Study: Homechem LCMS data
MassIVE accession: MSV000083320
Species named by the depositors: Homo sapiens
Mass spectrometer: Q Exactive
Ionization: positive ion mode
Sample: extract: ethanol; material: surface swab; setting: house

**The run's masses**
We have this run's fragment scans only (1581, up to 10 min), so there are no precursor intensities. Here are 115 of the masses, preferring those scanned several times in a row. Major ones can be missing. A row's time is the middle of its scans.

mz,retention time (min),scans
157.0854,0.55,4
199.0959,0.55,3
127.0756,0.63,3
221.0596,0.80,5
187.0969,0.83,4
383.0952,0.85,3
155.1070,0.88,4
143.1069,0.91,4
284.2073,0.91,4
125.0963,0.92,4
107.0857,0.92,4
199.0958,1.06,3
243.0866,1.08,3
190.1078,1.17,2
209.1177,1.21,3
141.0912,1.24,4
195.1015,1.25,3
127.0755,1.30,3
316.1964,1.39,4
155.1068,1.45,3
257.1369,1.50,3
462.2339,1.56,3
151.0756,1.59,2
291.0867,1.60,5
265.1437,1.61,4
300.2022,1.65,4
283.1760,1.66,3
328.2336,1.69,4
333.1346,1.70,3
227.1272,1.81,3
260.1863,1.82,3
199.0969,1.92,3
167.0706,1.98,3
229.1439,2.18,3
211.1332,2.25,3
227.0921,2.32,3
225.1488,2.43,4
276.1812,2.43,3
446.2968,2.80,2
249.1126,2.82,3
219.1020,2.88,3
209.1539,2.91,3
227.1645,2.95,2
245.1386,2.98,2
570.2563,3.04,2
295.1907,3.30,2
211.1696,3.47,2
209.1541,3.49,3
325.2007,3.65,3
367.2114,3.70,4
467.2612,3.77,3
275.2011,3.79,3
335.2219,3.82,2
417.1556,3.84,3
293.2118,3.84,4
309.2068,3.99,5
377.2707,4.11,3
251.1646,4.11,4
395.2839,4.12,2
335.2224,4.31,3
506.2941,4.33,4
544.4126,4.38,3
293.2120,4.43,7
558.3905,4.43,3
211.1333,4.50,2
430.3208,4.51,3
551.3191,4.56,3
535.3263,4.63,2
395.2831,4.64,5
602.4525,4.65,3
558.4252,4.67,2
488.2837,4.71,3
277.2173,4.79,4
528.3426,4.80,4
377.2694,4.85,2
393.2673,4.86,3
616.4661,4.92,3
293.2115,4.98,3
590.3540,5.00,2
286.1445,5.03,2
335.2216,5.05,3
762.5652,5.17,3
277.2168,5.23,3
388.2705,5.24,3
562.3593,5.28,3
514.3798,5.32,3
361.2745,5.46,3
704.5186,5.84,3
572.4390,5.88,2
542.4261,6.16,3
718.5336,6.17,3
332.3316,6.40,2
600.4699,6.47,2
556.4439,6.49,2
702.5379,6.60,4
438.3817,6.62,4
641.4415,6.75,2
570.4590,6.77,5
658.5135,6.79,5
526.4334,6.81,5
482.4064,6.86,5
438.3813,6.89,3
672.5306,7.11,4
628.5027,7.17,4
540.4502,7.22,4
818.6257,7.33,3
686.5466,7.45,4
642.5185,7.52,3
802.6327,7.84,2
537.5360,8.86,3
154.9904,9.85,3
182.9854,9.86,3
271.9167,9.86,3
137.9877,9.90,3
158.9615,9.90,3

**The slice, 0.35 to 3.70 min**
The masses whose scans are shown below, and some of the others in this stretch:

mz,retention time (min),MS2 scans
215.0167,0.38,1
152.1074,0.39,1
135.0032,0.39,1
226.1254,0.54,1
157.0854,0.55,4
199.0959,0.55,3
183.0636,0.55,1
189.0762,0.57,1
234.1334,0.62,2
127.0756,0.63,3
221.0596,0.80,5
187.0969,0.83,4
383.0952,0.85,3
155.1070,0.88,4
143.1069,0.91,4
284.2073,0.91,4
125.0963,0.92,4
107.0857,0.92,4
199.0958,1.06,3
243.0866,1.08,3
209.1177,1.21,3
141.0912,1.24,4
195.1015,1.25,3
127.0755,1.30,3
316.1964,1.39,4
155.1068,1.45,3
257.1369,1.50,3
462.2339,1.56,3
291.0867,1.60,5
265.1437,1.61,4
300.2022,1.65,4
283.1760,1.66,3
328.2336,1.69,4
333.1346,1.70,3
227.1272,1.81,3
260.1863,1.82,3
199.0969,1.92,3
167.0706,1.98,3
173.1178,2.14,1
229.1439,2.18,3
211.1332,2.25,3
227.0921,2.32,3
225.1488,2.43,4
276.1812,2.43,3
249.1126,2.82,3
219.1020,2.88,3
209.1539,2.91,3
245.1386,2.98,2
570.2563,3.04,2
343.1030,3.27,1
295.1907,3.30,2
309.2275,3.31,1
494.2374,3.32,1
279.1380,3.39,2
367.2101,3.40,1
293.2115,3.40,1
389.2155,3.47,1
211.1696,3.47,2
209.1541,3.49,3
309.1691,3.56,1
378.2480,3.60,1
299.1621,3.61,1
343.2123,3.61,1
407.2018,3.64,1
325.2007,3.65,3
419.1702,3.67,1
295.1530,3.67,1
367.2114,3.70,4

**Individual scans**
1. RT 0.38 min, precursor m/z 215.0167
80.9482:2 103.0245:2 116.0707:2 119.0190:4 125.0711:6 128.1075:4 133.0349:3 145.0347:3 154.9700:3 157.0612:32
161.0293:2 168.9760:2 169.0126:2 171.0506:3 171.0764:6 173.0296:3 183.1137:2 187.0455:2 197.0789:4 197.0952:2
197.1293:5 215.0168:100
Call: Tentative composition C6H8NaO7+. This scan alone may not settle the call.

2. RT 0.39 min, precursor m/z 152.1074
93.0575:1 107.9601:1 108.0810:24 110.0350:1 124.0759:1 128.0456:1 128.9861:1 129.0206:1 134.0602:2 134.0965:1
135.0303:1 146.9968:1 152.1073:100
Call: C9H14NO+; most likely C9H13NO as [M+H]+. No structure assigned. (p = 0.85).
Peak assignments: 152.1073 C9H14NO+ (precursor); 134.0965 C9H12N+ (loss of H2O); 108.0810 C7H10N+ (loss of C2H4O)

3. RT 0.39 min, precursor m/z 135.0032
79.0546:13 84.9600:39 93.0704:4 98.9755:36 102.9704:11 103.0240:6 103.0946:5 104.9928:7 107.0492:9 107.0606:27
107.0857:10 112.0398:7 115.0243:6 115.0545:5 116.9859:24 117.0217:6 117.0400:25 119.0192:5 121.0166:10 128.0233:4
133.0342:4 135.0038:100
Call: Mass differences fit CH2O to 104.9928.

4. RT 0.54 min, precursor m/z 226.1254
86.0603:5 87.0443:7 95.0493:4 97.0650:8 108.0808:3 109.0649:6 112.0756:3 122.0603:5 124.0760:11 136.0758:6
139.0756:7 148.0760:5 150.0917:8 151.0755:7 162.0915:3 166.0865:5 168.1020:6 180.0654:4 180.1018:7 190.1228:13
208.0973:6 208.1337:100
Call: Fragments with one fitting formula: 150.0917 C9H12NO+, 136.0758 C8H10NO+, 124.0760 C7H10NO+, 122.0603 C7H8NO+, 109.0649 C7H9O+, 97.0650 C6H9O+.

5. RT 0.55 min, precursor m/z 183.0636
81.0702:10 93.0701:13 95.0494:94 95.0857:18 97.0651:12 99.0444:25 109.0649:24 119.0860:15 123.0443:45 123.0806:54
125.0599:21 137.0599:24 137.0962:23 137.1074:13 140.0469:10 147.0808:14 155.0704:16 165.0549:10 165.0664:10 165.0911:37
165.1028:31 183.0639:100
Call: Fragments with one fitting formula: 125.0599 C7H9O2+, 123.0806 C8H11O+, 123.0443 C7H7O2+, 109.0649 C7H9O+, 99.0444 C5H7O2+, 97.0651 C6H9O+, 95.0857 C7H11+, 95.0494 C6H7O+, 93.0701 C7H9+, 81.0702 C6H9+.

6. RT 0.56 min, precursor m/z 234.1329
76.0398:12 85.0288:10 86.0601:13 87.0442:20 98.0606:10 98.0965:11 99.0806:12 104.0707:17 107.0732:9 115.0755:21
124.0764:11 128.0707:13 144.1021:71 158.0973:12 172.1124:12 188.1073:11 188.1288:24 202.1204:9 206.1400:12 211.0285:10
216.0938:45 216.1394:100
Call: C10H20NO5+; most likely C10H19NO5 as [M+H]+. No structure assigned. This scan alone may not settle the call. (p = 0.75).
Peak assignments: 206.1400 C9H20NO4+ (loss of CO); 188.1288 C9H18NO3+ (loss of CH2O2); 144.1021 C7H14NO2+ (loss of C3H6O3); 128.0707 C6H10NO2+; 124.0764 C7H10NO+; 115.0755 C6H11O2+; 104.0707 C4H10NO2+; 99.0806 C6H11O+; 98.0965 C6H12N+; 98.0606 C5H8NO+; 87.0442 C4H7O2+; 86.0601 C4H8NO+; 85.0288 C4H5O2+; 76.0398 C2H6NO2+

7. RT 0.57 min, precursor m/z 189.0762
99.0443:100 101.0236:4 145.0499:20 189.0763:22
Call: Tentative composition C8H13O5+. (p = 0.76).
Peak assignments: 189.0763 C8H13O5+ (precursor); 145.0499 C6H9O4+ (loss of C2H4O); 101.0236 C4H5O3+ (loss of C4H8O2); 99.0443 C5H7O2+ (loss of C3H6O3)

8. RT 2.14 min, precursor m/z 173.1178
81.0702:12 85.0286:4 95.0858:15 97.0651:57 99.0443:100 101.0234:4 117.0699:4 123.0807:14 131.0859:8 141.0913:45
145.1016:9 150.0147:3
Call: C9H17O3+; most likely C9H16O3 as [M+H]+. No structure assigned. (p = 0.86).
Peak assignments: 141.0913 C8H13O2+ (loss of CH4O); 123.0807 C8H11O+; 99.0443 C5H7O2+ (loss of C4H10O); 97.0651 C6H9O+ (loss of C3H8O2); 95.0858 C7H11+ (loss of C2H6O3); 85.0286 C4H5O2+ (loss of C5H12O); 81.0702 C6H9+ (loss of C3H8O3)

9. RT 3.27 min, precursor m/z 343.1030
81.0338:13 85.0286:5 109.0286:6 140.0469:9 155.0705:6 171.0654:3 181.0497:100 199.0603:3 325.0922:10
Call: Tentatively COc1cc(C(=O)OCC2OC(O)C(O)C(O)C2O)cc(OC)c1O or a related isomer (C15H20O10, [M+H-H2O]+). (p = 0.59). Class: Tannins.
Peak assignments: 325.0922 C15H17O8+ (loss of H2O); 181.0497 C9H9O4+; 155.0705 C8H11O3+; 109.0286 C6H5O2+; 85.0286 C4H5O2+; 81.0338 C5H5O+

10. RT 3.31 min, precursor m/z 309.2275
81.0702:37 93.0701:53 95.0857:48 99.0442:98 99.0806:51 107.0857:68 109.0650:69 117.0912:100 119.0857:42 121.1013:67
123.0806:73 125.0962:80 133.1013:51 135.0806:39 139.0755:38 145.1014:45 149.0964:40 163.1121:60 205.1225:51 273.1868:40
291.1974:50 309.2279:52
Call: C15H33O6+; most likely C15H32O6 as [M+H]+. No structure assigned. This scan alone may not settle the call. (p = 0.88).
Peak assignments: 309.2279 C15H33O6+ (precursor); 163.1121 C11H15O+; 149.0964 C10H13O+; 145.1014 C11H13+; 139.0755 C8H11O2+; 135.0806 C9H11O+; 133.1013 C10H13+; 125.0962 C8H13O+; 123.0806 C8H11O+; 121.1013 C9H13+; 119.0857 C9H11+; 117.0912 C6H13O2+; 109.0650 C7H9O+; 107.0857 C8H11+; 99.0806 C6H11O+; 99.0442 C5H7O2+; 95.0857 C7H11+; 93.0701 C7H9+; 81.0702 C6H9+

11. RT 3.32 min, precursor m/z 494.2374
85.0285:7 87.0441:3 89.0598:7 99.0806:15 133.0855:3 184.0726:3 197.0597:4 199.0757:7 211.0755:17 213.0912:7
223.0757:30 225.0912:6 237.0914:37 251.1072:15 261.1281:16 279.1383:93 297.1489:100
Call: Tentatively OCC1OC(OC2CCc3ccc(O)c(c3)-c3cc(ccc3O)CCC(O)C2)C(O)C(O)C1O or a related isomer (C25H32O9, [M+NH4]+). (p = 0.51).
Peak assignments: 297.1489 C19H21O3+; 261.1281 C19H17O+; 251.1072 C17H15O2+; 237.0914 C16H13O2+; 225.0912 C15H13O2+; 223.0757 C15H11O2+; 213.0912 C14H13O2+; 211.0755 C14H11O2+; 199.0757 C13H11O2+; 99.0806 C6H11O+; 89.0598 C4H9O2+; 85.0285 C4H5O2+
Possible structures for C25H32O9 [M+NH4]+ (probability): OCC1OC(OC2CCc3ccc(O)c(c3)-c3cc(ccc3O)CCC(O)C2)C(O)C(O)C1O (0.26); something else (0.74)

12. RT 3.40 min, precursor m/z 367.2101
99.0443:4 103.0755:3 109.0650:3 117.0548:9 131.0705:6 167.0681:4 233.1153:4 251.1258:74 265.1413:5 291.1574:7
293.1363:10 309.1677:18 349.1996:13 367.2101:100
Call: Likely magnesium adduct ion: MgC16H36O5Cl+. (p = 0.67)

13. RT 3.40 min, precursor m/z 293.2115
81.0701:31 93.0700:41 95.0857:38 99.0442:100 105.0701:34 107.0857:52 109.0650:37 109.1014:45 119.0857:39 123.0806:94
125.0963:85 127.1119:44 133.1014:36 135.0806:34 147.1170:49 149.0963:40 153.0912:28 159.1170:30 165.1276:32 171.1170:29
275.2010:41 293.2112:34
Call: Tentatively the lipid FA 18:4;O (C18H28O3, [M+H]+). (p = 0.60).
Peak assignments: 293.2112 C18H29O3+ (precursor); 275.2010 C18H27O2+ (loss of H2O); 165.1276 C11H17O+; 159.1170 C12H15+; 153.0912 C9H13O2+; 149.0963 C10H13O+; 147.1170 C11H15+; 135.0806 C9H11O+; 133.1014 C10H13+; 127.1119 C8H15O+; 125.0963 C8H13O+; 123.0806 C8H11O+; 119.0857 C9H11+; 109.1014 C8H13+; 109.0650 C7H9O+; 107.0857 C8H11+; 105.0701 C8H9+; 99.0442 C5H7O2+; 95.0857 C7H11+; 93.0700 C7H9+; 81.0701 C6H9+

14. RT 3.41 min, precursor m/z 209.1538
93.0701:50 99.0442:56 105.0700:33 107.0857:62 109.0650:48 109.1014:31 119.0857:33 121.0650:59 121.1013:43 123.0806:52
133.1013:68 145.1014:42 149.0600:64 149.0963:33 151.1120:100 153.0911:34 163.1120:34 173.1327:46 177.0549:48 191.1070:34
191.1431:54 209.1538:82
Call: C13H21O2+; most likely C13H20O2 as [M+H]+. No structure assigned. (p = 0.82).
Peak assignments: 209.1538 C13H21O2+ (precursor); 191.1431 C13H19O+ (loss of H2O); 173.1327 C13H17+ (loss of 2 H2O); 163.1120 C11H15O+ (loss of C2H6O); 153.0911 C9H13O2+ (loss of C4H8); 151.1120 C10H15O+ (loss of C3H6O); 149.0963 C10H13O+ (loss of C3H8O); 145.1014 C11H13+; 133.1013 C10H13+ (loss of C3H8O2); 123.0806 C8H11O+ (loss of C5H10O); 121.1013 C9H13+ (loss of C4H8O2); 121.0650 C8H9O+ (loss of C5H12O); 119.0857 C9H11+ (loss of C4H10O2); 109.1014 C8H13+; 109.0650 C7H9O+; 107.0857 C8H11+; 105.0700 C8H9+; 99.0442 C5H7O2+; 93.0701 C7H9+
Possible structures for C13H20O2 [M+H]+ (probability): CC(=O)C=CC12OC1(C)CCCC2(C)C (0.09); hydroxy-beta-ionone, CC(=O)C=CC1=C(C)CC(O)CC1(C)C (0.06); something else (0.85)

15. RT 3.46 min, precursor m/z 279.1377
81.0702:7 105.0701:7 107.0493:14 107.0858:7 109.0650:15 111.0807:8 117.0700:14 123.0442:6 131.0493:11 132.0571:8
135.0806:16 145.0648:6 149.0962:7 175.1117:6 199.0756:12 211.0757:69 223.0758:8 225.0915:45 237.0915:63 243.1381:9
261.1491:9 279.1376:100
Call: C19H19O2+; most likely C19H18O2 as [M+H]+. No structure assigned. (p = 0.79).
Peak assignments: 279.1376 C19H19O2+ (precursor); 237.0915 C16H13O2+ (loss of C3H6); 225.0915 C15H13O2+ (loss of C4H6); 223.0758 C15H11O2+ (loss of C4H8); 211.0757 C14H11O2+ (loss of C5H8); 199.0756 C13H11O2+ (loss of C6H8); 175.1117 C12H15O+; 149.0962 C10H13O+; 145.0648 C10H9O+; 135.0806 C9H11O+; 132.0571 C9H8O+•; 131.0493 C9H7O+; 123.0442 C7H7O2+; 117.0700 C9H9+; 111.0807 C7H11O+; 109.0650 C7H9O+; 107.0858 C8H11+; 107.0493 C7H7O+; 105.0701 C8H9+; 81.0702 C6H9+
Possible structures (probability): Oc1ccc2cc1Oc1ccc(cc1)CCC=CC=CC2 as [M+H]+ (0.26); Oc1ccc2cc1Oc1ccc(cc1)CCC=CC(O)CC2 as [M+H-H2O]+ (0.04); something else (0.70)

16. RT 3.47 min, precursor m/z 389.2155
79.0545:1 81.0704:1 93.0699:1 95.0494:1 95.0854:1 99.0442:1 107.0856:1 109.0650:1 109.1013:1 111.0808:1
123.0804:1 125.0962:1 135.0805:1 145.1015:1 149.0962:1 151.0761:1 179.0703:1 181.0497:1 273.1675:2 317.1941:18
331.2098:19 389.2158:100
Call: C17H34NaO8+; most likely C17H34O8 as [M+Na]+. No structure assigned. (p = 0.86).
Peak assignments: 389.2158 C17H34NaO8+ (precursor); 331.2098 C15H32NaO6+ (loss of C2H2O2); 317.1941 C14H30NaO6+ (loss of C3H4O2); 273.1675 C12H26NaO5+; 181.0497 C9H9O4+; 135.0805 C9H11O+; 109.0650 C7H9O+; 99.0442 C5H7O2+; 93.0699 C7H9+; 81.0704 C6H9+
Possible structures for C17H34O8 [M+Na]+ (probability): CCCCOCCOCCOCCOCCOCCOCCC(=O)O (0.23); CC(O)COC(C)COC(C)COC(C)COC(C)COCC(=O)O (in silico) (0.07); something else (0.70)

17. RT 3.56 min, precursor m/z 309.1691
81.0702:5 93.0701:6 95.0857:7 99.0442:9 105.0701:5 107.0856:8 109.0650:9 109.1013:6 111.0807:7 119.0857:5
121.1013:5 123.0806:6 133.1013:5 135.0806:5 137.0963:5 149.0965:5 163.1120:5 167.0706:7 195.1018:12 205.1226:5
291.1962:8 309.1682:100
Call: Mass differences fit C6H10O4 to 163.1120. Tentative formulas, best first: C17H25O5+, score 0.78. Under C17H25O5+: assigned product ions: 205.1226 C13H17O2+, 195.1018 C11H15O3+, 167.0706 C9H11O3+, 163.1120 C11H15O+, 149.0965 C10H13O+, 137.0963 C9H13O+, 135.0806 C9H11O+, 133.1013 C10H13+, 123.0806 C8H11O+, 121.1013 C9H13+, 119.0857 C9H11+, 111.0807 C7H11O+, 109.1013 C8H13+, 109.0650 C7H9O+, 107.0856 C8H11+, 105.0701 C8H9+, 99.0442 C5H7O2+, 95.0857 C7H11+, 93.0701 C7H9+, 81.0702 C6H9+.

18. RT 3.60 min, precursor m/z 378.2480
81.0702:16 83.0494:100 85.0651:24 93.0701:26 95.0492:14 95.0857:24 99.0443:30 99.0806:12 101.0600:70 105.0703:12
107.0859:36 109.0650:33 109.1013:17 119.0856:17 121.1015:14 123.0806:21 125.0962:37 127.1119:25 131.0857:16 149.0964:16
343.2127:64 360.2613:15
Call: C18H36NO7+; most likely C18H32O7 as [M+NH4]+. No structure assigned. (p = 0.81).
Peak assignments: 343.2127 C18H31O6+ (loss of H2O + NH3); 149.0964 C10H13O+; 131.0857 C10H11+; 127.1119 C8H15O+; 125.0962 C8H13O+; 123.0806 C8H11O+; 121.1015 C9H13+; 119.0856 C9H11+; 109.1013 C8H13+; 109.0650 C7H9O+; 107.0859 C8H11+; 105.0703 C8H9+; 101.0600 C5H9O2+; 99.0806 C6H11O+; 99.0443 C5H7O2+; 95.0857 C7H11+; 95.0492 C6H7O+; 93.0701 C7H9+; 85.0651 C5H9O+; 83.0494 C5H7O+; 81.0702 C6H9+

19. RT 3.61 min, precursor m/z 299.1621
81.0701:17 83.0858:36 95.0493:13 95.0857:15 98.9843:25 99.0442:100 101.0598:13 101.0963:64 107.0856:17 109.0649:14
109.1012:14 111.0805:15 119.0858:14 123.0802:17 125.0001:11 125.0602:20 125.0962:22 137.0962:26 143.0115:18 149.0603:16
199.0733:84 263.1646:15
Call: [M+H]+ of C12H27O6P; probably Bis(2-butoxyethyl) hydrogen phosphate, CCCCOCCOP(=O)(O)OCCOCCCC or a near isomer. (p = 0.77). Class: Organic phosphoric acids and derivatives.
Peak assignments: 199.0733 C6H16O5P+; 149.0603 C9H9O2+; 143.0115 C2H8O5P+; 137.0962 C9H13O+; 125.0962 C8H13O+; 125.0602 C7H9O2+; 125.0001 C2H6O4P+; 123.0802 C8H11O+; 119.0858 C9H11+; 111.0805 C7H11O+; 109.1012 C8H13+; 109.0649 C7H9O+; 107.0856 C8H11+; 101.0963 C6H13O+; 101.0598 C5H9O2+; 99.0442 C5H7O2+; 98.9843 H4O4P+; 95.0857 C7H11+; 95.0493 C6H7O+; 83.0858 C6H11+; 81.0701 C6H9+
Possible structures for C12H27O6P [M+H]+ (probability): Bis(2-butoxyethyl) hydrogen phosphate, CCCCOCCOP(=O)(O)OCCOCCCC (0.41); something else (0.59)

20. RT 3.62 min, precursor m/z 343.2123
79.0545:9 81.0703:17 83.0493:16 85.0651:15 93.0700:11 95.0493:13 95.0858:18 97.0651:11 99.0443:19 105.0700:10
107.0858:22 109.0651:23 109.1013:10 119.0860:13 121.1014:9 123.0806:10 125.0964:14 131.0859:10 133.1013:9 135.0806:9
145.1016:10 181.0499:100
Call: Tentative composition C18H31O6+. (p = 0.81).
Peak assignments: 181.0499 C9H9O4+; 145.1016 C11H13+; 135.0806 C9H11O+; 133.1013 C10H13+; 131.0859 C10H11+; 125.0964 C8H13O+; 123.0806 C8H11O+; 121.1014 C9H13+; 119.0860 C9H11+; 109.1013 C8H13+; 109.0651 C7H9O+; 107.0858 C8H11+; 105.0700 C8H9+; 99.0443 C5H7O2+; 97.0651 C6H9O+; 95.0858 C7H11+; 95.0493 C6H7O+; 93.0700 C7H9+; 85.0651 C5H9O+; 83.0493 C5H7O+; 81.0703 C6H9+; 79.0545 C6H7+

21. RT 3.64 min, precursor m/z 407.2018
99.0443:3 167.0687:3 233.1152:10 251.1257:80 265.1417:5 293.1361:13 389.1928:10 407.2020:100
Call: Not annotated.

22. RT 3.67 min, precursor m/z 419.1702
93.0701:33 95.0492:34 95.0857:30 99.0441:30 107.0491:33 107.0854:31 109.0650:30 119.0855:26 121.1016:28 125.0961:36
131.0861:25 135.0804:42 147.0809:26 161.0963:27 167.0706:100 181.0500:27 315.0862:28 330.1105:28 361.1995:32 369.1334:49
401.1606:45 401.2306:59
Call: [M+H]+ of C22H26O8; probably syringaresinol, COc1cc(C2OCC3C(c4cc(OC)c(O)c(OC)c4)OCC23)cc(OC)c1O or a near isomer. (p = 0.82).
Peak assignments: 401.1606 C22H25O7+ (loss of H2O); 369.1334 C21H21O6+; 330.1105 C18H18O6+•; 315.0862 C17H15O6+; 181.0500 C9H9O4+; 167.0706 C9H11O3+; 161.0963 C11H13O+; 147.0809 C10H11O+; 135.0804 C9H11O+; 131.0861 C10H11+; 125.0961 C8H13O+; 121.1016 C9H13+; 119.0855 C9H11+; 109.0650 C7H9O+; 107.0854 C8H11+; 107.0491 C7H7O+; 99.0441 C5H7O2+; 95.0857 C7H11+; 95.0492 C6H7O+; 93.0701 C7H9+
Possible structures for C22H26O8 [M+H]+ (probability): syringaresinol, COc1cc(C2OCC3C(c4cc(OC)c(O)c(OC)c4)OCC23)cc(OC)c1O (0.25); something else (0.75)

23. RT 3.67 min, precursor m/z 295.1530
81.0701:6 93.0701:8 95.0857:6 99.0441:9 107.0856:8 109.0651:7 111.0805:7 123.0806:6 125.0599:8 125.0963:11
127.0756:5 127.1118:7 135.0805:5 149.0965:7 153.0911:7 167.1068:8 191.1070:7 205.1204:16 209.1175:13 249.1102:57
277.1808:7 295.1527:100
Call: Tentative composition C14H24NaO5+. Another ion of the same compound would help confirm this. (p = 0.89).
Peak assignments: 295.1527 C14H24NaO5+ (precursor); 249.1102 C12H18NaO4+ (loss of C2H6O); 209.1175 C12H17O3+; 205.1204 C11H18NaO2+ (loss of C3H6O3); 191.1070 C12H15O2+; 167.1068 C10H15O2+; 153.0911 C9H13O2+; 149.0965 C10H13O+; 135.0805 C9H11O+; 127.1118 C8H15O+; 127.0756 C7H11O2+; 125.0963 C8H13O+; 125.0599 C7H9O2+; 123.0806 C8H11O+; 111.0805 C7H11O+; 109.0651 C7H9O+; 107.0856 C8H11+; 99.0441 C5H7O2+; 95.0857 C7H11+; 93.0701 C7H9+; 81.0701 C6H9+

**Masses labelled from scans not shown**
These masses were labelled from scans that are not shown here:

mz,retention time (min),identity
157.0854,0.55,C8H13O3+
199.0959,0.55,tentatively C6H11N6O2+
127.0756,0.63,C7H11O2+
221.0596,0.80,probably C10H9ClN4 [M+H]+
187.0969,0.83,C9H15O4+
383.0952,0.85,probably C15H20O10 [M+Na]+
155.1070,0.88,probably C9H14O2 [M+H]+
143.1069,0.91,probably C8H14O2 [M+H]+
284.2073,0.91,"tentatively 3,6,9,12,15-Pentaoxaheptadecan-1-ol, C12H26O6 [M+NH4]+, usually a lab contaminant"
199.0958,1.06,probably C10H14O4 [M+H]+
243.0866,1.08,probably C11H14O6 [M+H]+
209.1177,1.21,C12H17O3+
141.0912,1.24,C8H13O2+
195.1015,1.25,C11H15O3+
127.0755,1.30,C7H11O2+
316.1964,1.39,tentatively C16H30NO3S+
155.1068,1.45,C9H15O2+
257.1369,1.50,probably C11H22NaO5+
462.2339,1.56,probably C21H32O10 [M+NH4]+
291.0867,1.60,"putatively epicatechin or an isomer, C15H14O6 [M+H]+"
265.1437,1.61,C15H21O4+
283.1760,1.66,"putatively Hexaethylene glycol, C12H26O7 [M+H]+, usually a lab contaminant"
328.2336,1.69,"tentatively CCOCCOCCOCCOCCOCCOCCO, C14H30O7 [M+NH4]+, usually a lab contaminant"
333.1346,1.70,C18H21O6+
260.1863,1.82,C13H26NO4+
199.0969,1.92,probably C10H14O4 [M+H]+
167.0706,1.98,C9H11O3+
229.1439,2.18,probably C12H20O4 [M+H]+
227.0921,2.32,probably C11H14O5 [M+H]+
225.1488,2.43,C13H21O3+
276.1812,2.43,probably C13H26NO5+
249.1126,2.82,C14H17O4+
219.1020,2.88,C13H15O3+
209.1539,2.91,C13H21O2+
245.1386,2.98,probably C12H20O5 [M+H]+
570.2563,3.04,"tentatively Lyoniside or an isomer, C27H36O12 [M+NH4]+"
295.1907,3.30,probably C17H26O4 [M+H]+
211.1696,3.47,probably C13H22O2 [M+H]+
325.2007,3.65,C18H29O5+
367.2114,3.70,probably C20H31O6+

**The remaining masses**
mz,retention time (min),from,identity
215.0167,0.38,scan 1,tentatively C6H8NaO7+
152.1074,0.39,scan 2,probably C9H13NO [M+H]+
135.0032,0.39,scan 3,not assigned
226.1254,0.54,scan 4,not assigned
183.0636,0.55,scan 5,not assigned
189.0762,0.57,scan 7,tentatively C8H13O5+
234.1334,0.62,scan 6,probably C10H19NO5 [M+H]+
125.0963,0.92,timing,probably [M+H-H2O]+ of the molecule that gives 143.1069 (C8H14O2)
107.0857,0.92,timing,probably [M+H-2H2O]+ of the molecule that gives 143.1069 (C8H14O2)
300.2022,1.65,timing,"probably [M+NH4]+ of the molecule that gives 283.1760 (putatively Hexaethylene glycol), usually a lab contaminant"
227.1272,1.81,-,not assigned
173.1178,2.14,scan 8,probably C9H16O3 [M+H]+
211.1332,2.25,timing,probably [M+H-H2O]+ of the molecule that gives 229.1439 (C12H20O4)
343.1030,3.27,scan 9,"tentatively COc1cc(C(=O)OCC2OC(O)C(O)C(O)C2O)cc(OC)c1O or an isomer, C15H20O10 [M+H-H2O]+"
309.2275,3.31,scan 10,probably C15H32O6 [M+H]+
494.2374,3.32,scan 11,"tentatively OCC1OC(OC2CCc3ccc(O)c(c3)-c3cc(ccc3O)CCC(O)C2)C(O)C(O)C1O or an isomer, C25H32O9 [M+NH4]+"
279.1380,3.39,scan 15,probably C19H18O2 [M+H]+
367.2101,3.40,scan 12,probably a magnesium adduct ion
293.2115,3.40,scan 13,"tentatively FA 18:4;O, C18H28O3 [M+H]+"
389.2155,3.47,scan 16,probably C17H34O8 [M+Na]+
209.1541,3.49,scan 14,probably C13H20O2 [M+H]+
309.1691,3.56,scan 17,not assigned
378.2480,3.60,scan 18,probably C18H32O7 [M+NH4]+
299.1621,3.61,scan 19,"likely Bis(2-butoxyethyl) hydrogen phosphate or an isomer, C12H27O6P [M+H]+, usually a lab contaminant"
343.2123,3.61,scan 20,tentatively C18H31O6+
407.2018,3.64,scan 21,not assigned
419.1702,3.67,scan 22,"likely syringaresinol or an isomer, C22H26O8 [M+H]+"
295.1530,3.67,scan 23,tentatively C14H24NaO5+

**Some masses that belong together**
- At 0.91 min, 3 masses probably come from one molecule, C8H14O2: 143.1069 [M+H]+, 125.0963 [M+H-H2O]+ and 107.0857 [M+H-2H2O]+.
- At 1.66 min, 2 masses probably come from one molecule, putatively Hexaethylene glycol (C12H26O7), usually a lab contaminant: 283.1760 [M+H]+ and 300.2022 [M+NH4]+.
- At 2.18 min, 2 masses probably come from one molecule, C12H20O4: 229.1439 [M+H]+ and 211.1332 [M+H-H2O]+.